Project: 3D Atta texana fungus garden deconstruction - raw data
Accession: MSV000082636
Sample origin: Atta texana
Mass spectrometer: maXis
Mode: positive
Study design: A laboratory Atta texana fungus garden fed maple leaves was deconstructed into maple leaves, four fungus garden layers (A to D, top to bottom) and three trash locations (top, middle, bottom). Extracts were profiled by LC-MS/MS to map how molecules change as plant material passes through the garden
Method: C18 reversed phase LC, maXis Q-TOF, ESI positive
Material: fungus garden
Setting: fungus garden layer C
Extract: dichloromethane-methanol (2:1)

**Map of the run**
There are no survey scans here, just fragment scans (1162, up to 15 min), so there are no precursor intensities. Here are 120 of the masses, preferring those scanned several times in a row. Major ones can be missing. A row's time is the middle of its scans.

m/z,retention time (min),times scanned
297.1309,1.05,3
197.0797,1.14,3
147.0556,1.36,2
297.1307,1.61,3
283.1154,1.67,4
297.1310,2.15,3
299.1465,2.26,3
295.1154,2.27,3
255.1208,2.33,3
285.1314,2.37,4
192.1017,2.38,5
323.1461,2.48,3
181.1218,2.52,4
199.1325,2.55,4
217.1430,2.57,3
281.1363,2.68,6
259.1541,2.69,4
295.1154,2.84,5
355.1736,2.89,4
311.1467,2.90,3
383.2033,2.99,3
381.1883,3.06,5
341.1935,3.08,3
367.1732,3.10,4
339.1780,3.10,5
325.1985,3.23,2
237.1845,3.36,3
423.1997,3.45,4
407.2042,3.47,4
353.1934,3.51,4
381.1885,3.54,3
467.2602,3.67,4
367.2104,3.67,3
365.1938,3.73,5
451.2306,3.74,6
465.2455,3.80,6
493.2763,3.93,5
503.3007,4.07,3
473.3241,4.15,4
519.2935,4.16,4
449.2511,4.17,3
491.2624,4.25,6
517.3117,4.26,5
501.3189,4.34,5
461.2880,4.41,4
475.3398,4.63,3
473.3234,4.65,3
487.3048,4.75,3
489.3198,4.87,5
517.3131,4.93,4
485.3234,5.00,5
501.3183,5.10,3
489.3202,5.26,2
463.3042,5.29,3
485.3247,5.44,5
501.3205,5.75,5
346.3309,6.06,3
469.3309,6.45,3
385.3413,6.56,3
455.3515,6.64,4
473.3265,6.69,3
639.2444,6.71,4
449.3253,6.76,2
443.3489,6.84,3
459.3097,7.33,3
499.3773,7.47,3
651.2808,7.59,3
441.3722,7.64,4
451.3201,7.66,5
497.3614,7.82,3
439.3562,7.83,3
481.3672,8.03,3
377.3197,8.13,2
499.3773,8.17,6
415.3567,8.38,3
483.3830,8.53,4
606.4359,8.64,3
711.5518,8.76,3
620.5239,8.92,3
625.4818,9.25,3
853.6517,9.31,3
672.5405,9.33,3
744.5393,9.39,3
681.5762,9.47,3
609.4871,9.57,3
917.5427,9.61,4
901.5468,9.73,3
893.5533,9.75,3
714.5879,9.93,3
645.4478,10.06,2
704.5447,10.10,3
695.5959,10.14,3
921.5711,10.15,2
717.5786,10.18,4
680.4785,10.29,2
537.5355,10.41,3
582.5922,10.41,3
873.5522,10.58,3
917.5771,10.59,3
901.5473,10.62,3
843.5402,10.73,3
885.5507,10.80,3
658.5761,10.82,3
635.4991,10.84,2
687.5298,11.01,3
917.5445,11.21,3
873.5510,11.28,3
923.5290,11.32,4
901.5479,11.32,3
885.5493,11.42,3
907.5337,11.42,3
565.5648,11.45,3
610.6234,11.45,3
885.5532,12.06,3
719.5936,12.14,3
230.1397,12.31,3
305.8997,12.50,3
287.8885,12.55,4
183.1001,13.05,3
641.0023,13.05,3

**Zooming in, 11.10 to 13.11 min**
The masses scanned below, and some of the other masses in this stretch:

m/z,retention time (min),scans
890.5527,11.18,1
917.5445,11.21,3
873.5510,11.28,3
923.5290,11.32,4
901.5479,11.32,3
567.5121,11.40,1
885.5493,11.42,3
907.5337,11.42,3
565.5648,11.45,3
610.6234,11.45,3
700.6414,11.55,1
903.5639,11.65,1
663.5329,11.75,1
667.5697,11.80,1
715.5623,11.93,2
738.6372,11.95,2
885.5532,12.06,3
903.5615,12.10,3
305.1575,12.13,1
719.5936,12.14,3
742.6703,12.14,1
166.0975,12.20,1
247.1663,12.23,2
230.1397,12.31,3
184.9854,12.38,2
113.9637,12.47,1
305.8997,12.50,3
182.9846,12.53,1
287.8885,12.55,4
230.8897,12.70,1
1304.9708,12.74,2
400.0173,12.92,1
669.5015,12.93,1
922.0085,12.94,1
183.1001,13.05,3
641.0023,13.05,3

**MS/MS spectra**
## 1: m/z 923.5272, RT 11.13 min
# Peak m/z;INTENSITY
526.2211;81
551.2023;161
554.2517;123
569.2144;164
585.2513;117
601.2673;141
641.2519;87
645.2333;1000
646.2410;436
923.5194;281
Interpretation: Tentative composition C55H72N4NaO7+.

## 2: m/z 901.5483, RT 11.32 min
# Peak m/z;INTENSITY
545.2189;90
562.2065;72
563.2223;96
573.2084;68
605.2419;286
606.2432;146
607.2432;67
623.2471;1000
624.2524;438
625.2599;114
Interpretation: Tentatively C=CC1=C(C)C2=NC1=CC1=NC(=C(CC)C1=CO)C=c1[nH]c3c(c1C)C(=O)C(O)(C(=O)OC)C=3C1=NC(=C2)C(C)C1CCC(=O)OCC=C(C)CCCC(C)CCCC(C)CCCC(C)C or a related isomer (C55H72N4O7, [M+H]+).
Peak assignments: 623.2471 C35H35N4O7+; 607.2432 C36H35N2O7+; 605.2419 C35H33N4O6+; 545.2189 C33H29N4O4+

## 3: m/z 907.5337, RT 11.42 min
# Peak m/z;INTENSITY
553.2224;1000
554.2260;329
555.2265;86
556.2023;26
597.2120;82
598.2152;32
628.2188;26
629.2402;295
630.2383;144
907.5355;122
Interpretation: Tentative composition C55H72N4NaO6+.
Structure candidates for C55H72N4O6 [M+Na]+, most likely first: Pheophytin-b, C=Cc1c(C)c2cc3nc(c4c5[nH]c(cc6nc(cc1[nH]2)C(C=O)=C6CC)c(C)c5C(=O)C4C(=O)OC)C(CCC(=O)OCC=C(C)CCCC(C)CCCC(C)CCCC(C)C)C3C: 13%; not listed: 87%
Peak assignments: 907.5355 C55H72N4NaO6+ precursor; 597.2120 C34H30N4NaO5+

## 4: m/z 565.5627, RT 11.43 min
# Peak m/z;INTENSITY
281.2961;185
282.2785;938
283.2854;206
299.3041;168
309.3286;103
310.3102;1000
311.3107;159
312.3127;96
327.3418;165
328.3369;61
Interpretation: Likely N-[2-(hexadecanoylamino)ethyl]octadecanamide, CCCCCCCCCCCCCCCCCC(=O)NCCNC(=O)CCCCCCCCCCCCCCC or a close isomer (C36H72N2O2, [M+H]+). Likely class: Fatty Acyls.
Peak assignments: 310.3102 C20H40NO+; 299.3041 C18H39N2O+; 282.2785 C18H36NO+; 281.2961 C18H37N2+

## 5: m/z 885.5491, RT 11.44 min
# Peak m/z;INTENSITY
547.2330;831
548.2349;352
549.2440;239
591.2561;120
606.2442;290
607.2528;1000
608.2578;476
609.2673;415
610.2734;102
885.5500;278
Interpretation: Likely formula C55H72N4O6 ([M+H]+, ion C55H73N4O6+).
Peak assignments: 885.5500 C55H73N4O6+ precursor; 609.2673 C35H37N4O6+; 607.2528 C35H35N4O6+; 606.2442 C35H34N4O6+•; 547.2330 C33H31N4O4+

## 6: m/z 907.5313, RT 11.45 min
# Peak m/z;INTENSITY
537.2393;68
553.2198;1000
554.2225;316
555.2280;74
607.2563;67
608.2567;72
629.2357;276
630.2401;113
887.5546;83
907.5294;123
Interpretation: Appears at about the same time as scan 5, and together they fit one molecule, C55H72N4O6, as [M+H]+ there and [M+Na]+ here. That would make the ion C55H72N4NaO6+.
Structure candidates for C55H72N4O6 [M+Na]+, most likely first: Pheophytin-b, C=Cc1c(C)c2cc3nc(c4c5[nH]c(cc6nc(cc1[nH]2)C(C=O)=C6CC)c(C)c5C(=O)C4C(=O)OC)C(CCC(=O)OCC=C(C)CCCC(C)CCCC(C)CCCC(C)C)C3C: 23%; C=CC1=C(C)C2=NC1=CC1=NC(=CC3=NC4=C(C5=NC(=C2)C(C)C5CC(O)C(=O)OCC=C(C)CCCC(C)CCCC(C)CCCC(C)C)C(C(=O)OC)C(=O)C4=C3C)C(CC)=C1C: 4%; not listed: 73%
Peak assignments: 907.5294 C55H72N4NaO6+ precursor; 553.2198 C33H30N4NaO3+

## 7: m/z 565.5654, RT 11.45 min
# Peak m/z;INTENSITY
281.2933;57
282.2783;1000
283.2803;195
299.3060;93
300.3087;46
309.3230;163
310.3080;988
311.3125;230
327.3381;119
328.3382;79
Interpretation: The ion is C36H73N2O2+. A better scan would help confirm this.

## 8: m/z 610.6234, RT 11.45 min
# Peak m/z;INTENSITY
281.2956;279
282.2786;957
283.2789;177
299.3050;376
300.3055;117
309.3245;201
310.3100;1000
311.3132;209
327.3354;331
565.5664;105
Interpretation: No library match. Candidate ion formulas, none certain: C38H80N3O2+, score 0.52. Top candidate: [M+H]+ of C38H79N3O2. Under C38H80N3O2+: fragments: 565.5664 C36H73N2O2+, 327.3354 C20H43N2O+, 310.3100 C20H40NO+, 299.3050 C18H39N2O+, 282.2786 C18H36NO+, 281.2956 C18H37N2+. Losses from the precursor: C2H7N to 565.5664.

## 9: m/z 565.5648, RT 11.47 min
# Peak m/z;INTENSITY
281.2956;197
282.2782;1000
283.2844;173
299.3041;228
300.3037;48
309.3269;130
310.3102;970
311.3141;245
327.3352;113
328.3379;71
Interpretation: Likely N-[2-(hexadecanoylamino)ethyl]octadecanamide, CCCCCCCCCCCCCCCCCC(=O)NCCNC(=O)CCCCCCCCCCCCCCC or a close isomer (C36H72N2O2, [M+H]+).
Peak assignments: 327.3352 C20H43N2O+; 310.3102 C20H40NO+; 309.3269 C20H41N2+; 299.3041 C18H39N2O+; 282.2782 C18H36NO+; 281.2956 C18H37N2+

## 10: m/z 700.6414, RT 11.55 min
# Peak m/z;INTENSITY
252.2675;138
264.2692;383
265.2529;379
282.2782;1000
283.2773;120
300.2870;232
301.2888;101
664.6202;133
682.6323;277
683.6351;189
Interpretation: Tentative composition C42H86NO6+.
Peak assignments: 682.6323 C42H84NO5+; 664.6202 C42H82NO4+; 282.2782 C18H36NO+; 265.2529 C18H33O+; 264.2692 C18H34N+; 252.2675 C17H34N+

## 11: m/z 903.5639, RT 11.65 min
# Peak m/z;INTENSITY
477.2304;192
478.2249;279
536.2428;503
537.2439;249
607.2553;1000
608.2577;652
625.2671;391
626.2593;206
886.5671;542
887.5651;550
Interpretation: Tentative composition C55H75N4O7+. A better scan would help confirm this.
Peak assignments: 625.2671 C35H37N4O7+; 607.2553 C35H35N4O6+; 536.2428 C34H34NO5+

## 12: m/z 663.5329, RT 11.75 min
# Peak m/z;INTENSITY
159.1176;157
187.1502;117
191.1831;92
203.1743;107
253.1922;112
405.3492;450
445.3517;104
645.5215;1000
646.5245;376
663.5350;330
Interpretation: Tentative composition C44H71O4+.
Peak assignments: 663.5350 C44H71O4+ precursor; 645.5215 C44H69O3+; 405.3492 C30H45+; 159.1176 C12H15+

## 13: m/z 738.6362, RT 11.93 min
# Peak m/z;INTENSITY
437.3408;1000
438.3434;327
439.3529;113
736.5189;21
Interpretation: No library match. Candidate ion formulas, none certain: C41H89NO7P+, score 0.10.

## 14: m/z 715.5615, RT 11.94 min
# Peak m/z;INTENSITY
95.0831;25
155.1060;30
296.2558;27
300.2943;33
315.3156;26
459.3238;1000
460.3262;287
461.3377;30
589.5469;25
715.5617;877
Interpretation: Tentative composition C46H76NaO4+. This ion alone may not settle the call.
Peak assignments: 715.5617 C46H76NaO4+ precursor; 459.3238 C30H44NaO2+

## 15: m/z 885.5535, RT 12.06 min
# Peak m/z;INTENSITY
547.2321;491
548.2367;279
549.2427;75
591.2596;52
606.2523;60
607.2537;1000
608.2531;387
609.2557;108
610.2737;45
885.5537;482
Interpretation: Likely formula C55H72N4O6 ([M+H]+, ion C55H73N4O6+). Likely class: Tetrapyrroles and derivatives.
Peak assignments: 885.5537 C55H73N4O6+ precursor; 607.2537 C35H35N4O6+; 591.2596 C35H35N4O5+; 547.2321 C33H31N4O4+

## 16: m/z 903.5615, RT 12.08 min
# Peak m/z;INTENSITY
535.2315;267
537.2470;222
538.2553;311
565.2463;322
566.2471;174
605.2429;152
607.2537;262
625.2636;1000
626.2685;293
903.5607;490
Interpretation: Likely formula C55H74N4O7 ([M+H]+, ion C55H75N4O7+). Likely class: Tetrapyrroles and derivatives. A better scan would help confirm this.
Structure candidates for C55H74N4O7 [M+H]+, most likely first: C=Cc1c(C)c2cc3nc(c4c5nc(cc6[nH]c(cc1[nH]2)c(C)c6CC)C(C)=C5C(=O)OC4(O)C(=O)OC)C(CCC(=O)OCC=C(C)CCCC(C)CCCC(C)CCCC(C)C)C3C: 38%; not listed: 62%
Peak assignments: 625.2636 C35H37N4O7+; 607.2537 C35H35N4O6+; 605.2429 C37H35NO7+•; 565.2463 C33H33N4O5+; 538.2553 C29H36N3O7+; 535.2315 C32H31N4O4+

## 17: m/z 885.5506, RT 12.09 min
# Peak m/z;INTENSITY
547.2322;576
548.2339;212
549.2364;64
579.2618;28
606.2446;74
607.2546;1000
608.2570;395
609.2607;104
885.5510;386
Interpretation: Likely formula C55H72N4O6 ([M+H]+, ion C55H73N4O6+).
Peak assignments: 885.5510 C55H73N4O6+ precursor; 607.2546 C35H35N4O6+; 547.2322 C33H31N4O4+

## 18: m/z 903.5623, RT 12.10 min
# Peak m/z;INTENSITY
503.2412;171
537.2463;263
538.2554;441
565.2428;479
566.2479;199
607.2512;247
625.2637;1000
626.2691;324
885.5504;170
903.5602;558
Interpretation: Likely formula C55H74N4O7 ([M+H]+, ion C55H75N4O7+). A better scan would help confirm this.
Structure candidates for C55H74N4O7 [M+H]+, most likely first: C=Cc1c(C)c2cc3nc(c4c5nc(cc6[nH]c(cc1[nH]2)c(C)c6CC)C(C)=C5C(=O)OC4(O)C(=O)OC)C(CCC(=O)OCC=C(C)CCCC(C)CCCC(C)CCCC(C)C)C3C: 38%; not listed: 62%
Peak assignments: 903.5602 C55H75N4O7+ precursor; 885.5504 C55H73N4O6+; 625.2637 C35H37N4O7+; 565.2428 C33H33N4O5+; 538.2554 C29H36N3O7+

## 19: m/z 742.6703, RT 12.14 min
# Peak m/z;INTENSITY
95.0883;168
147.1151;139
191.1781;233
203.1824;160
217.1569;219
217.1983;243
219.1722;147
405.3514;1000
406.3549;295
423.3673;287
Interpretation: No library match. No formula scored well.

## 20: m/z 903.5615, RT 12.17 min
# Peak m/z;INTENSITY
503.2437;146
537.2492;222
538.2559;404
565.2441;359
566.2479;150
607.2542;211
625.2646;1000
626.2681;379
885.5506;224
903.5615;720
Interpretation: Tentative composition C55H75N4O7+. This spectrum alone may not be enough to confirm it.
Structure candidates for C55H74N4O7 [M+H]+, most likely first: C=Cc1c(C)c2cc3nc(c4c5nc(cc6[nH]c(cc1[nH]2)c(C)c6CC)C(C)=C5C(=O)OC4(O)C(=O)OC)C(CCC(=O)OCC=C(C)CCCC(C)CCCC(C)CCCC(C)C)C3C: 11%; not listed: 89%
Peak assignments: 903.5615 C55H75N4O7+ precursor; 885.5506 C55H73N4O6+; 625.2646 C35H37N4O7+; 607.2542 C35H35N4O6+; 565.2441 C33H33N4O5+; 537.2492 C32H33N4O4+

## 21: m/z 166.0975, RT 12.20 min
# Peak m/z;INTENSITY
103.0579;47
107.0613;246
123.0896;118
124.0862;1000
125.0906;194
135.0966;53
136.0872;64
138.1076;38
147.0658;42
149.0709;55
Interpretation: Likely formula C8H11N3O ([M+H]+, ion C8H12N3O+). A better scan would help confirm this.
Peak assignments: 149.0709 C8H9N2O+; 136.0872 C7H10N3+; 124.0862 C6H10N3+

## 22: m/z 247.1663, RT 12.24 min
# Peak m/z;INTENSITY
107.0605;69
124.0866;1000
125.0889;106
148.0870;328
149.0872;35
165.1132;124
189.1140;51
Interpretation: Tentative composition C12H19N6+.
Peak assignments: 189.1140 C10H13N4+; 165.1132 C8H13N4+; 148.0870 C8H10N3+; 124.0866 C6H10N3+; 107.0605 C6H7N2+

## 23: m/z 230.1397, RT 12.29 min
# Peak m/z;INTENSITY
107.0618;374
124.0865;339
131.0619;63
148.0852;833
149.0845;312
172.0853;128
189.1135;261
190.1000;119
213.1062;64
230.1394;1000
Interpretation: The ion is C12H16N5+. A better scan would help confirm this.

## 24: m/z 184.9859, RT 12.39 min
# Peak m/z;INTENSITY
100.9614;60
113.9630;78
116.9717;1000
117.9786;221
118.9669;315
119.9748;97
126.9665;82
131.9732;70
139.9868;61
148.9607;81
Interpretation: Likely inorganic or metal-containing ion.

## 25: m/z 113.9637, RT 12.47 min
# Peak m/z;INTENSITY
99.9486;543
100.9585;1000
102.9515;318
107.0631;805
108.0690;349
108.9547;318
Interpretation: Likely inorganic or metal-containing ion.

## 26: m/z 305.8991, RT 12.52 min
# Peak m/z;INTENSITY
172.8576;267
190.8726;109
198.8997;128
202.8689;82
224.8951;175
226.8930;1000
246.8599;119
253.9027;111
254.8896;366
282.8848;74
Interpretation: Likely inorganic or metal-containing ion.

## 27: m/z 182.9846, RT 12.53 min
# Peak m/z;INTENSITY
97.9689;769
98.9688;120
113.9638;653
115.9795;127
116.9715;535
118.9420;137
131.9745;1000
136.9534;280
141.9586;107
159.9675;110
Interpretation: Likely inorganic or metal-containing ion.

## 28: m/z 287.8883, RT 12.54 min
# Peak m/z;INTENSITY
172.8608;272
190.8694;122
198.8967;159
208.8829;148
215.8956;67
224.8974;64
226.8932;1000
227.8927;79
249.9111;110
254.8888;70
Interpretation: Likely inorganic or metal-containing ion.

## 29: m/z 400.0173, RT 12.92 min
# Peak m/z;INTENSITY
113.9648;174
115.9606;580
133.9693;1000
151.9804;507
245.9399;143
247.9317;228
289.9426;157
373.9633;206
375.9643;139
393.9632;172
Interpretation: Likely inorganic or metal-containing ion.

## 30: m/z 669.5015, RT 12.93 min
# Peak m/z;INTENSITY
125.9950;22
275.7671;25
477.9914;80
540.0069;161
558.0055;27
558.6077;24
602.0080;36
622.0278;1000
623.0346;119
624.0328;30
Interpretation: Likely siloxane background ion. A better scan would help confirm this.

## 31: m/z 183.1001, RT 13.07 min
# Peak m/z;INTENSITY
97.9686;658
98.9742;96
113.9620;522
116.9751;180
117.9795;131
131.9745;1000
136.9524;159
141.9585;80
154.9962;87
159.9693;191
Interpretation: Likely inorganic or metal-containing ion. A better scan would help confirm this.

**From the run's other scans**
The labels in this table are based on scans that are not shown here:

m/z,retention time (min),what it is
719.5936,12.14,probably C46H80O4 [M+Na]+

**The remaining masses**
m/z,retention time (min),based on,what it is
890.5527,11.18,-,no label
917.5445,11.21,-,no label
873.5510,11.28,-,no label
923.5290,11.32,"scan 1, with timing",probably [M+Na]+ of the molecule that gives 901.5479 (C55H72N4O7)
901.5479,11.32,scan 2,"tentatively C=CC1=C(C)C2=NC1=CC1=NC(=C(CC)C1=CO)C=c1[nH]c3c(c1C)C(=O)C(O)(C(=O)OC)C=3C1=NC(=C2)C(C)C1CCC(=O)OCC=C(C)CCCC(C)CCCC(C)CCCC(C)C or an isomer, C55H72N4O7 [M+H]+"
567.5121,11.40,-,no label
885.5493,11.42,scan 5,probably C55H72N4O6 [M+H]+
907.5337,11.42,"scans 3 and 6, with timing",probably [M+Na]+ of the molecule that gives 885.5493 (C55H72N4O6)
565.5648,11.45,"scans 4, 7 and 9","likely N-[2-(hexadecanoylamino)ethyl]octadecanamide or an isomer, C36H72N2O2 [M+H]+, usually a lab contaminant"
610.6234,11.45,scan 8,no label
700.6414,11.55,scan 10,tentatively C42H86NO6+
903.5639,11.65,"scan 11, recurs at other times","tentatively C55H75N4O7+ (perhaps background, or a peak's tail)"
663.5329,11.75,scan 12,tentatively C44H71O4+
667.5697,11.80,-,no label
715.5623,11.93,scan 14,tentatively C46H76NaO4+
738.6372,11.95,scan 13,no label
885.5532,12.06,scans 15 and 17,probably C55H72N4O6 [M+H]+
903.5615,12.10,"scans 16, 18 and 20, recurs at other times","probably C55H74N4O7 [M+H]+ (perhaps background, or a peak's tail)"
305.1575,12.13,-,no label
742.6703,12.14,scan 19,no label
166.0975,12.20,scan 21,probably C8H11N3O [M+H]+
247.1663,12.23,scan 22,tentatively C12H19N6+
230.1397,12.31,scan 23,probably C12H16N5+
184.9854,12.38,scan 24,probably an inorganic or metal-containing ion
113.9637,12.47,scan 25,probably an inorganic or metal-containing ion
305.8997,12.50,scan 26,probably an inorganic or metal-containing ion
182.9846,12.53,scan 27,probably an inorganic or metal-containing ion
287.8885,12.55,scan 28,probably an inorganic or metal-containing ion
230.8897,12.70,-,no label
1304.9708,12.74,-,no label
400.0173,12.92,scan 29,probably an inorganic or metal-containing ion
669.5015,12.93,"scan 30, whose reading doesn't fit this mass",no label
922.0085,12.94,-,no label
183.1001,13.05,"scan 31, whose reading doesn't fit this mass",no label
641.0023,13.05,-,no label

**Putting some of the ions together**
- At 11.32 min, 2 masses probably come from one molecule, tentatively C=CC1=C(C)C2=NC1=CC1=NC(=C(CC)C1=CO)C=c1[nH]c3c(c1C)C(=O)C(O)(C(=O)OC)C=3C1=NC(=C2)C(C)C1CCC(=O)OCC=C(C)CCCC(C)CCCC(C)CCCC(C)C or an isomer (C55H72N4O7): 901.5479 [M+H]+ and 923.5290 [M+Na]+.
- At 11.42 min, 2 masses probably come from one molecule, C55H72N4O6: 885.5493 [M+H]+ and 907.5337 [M+Na]+.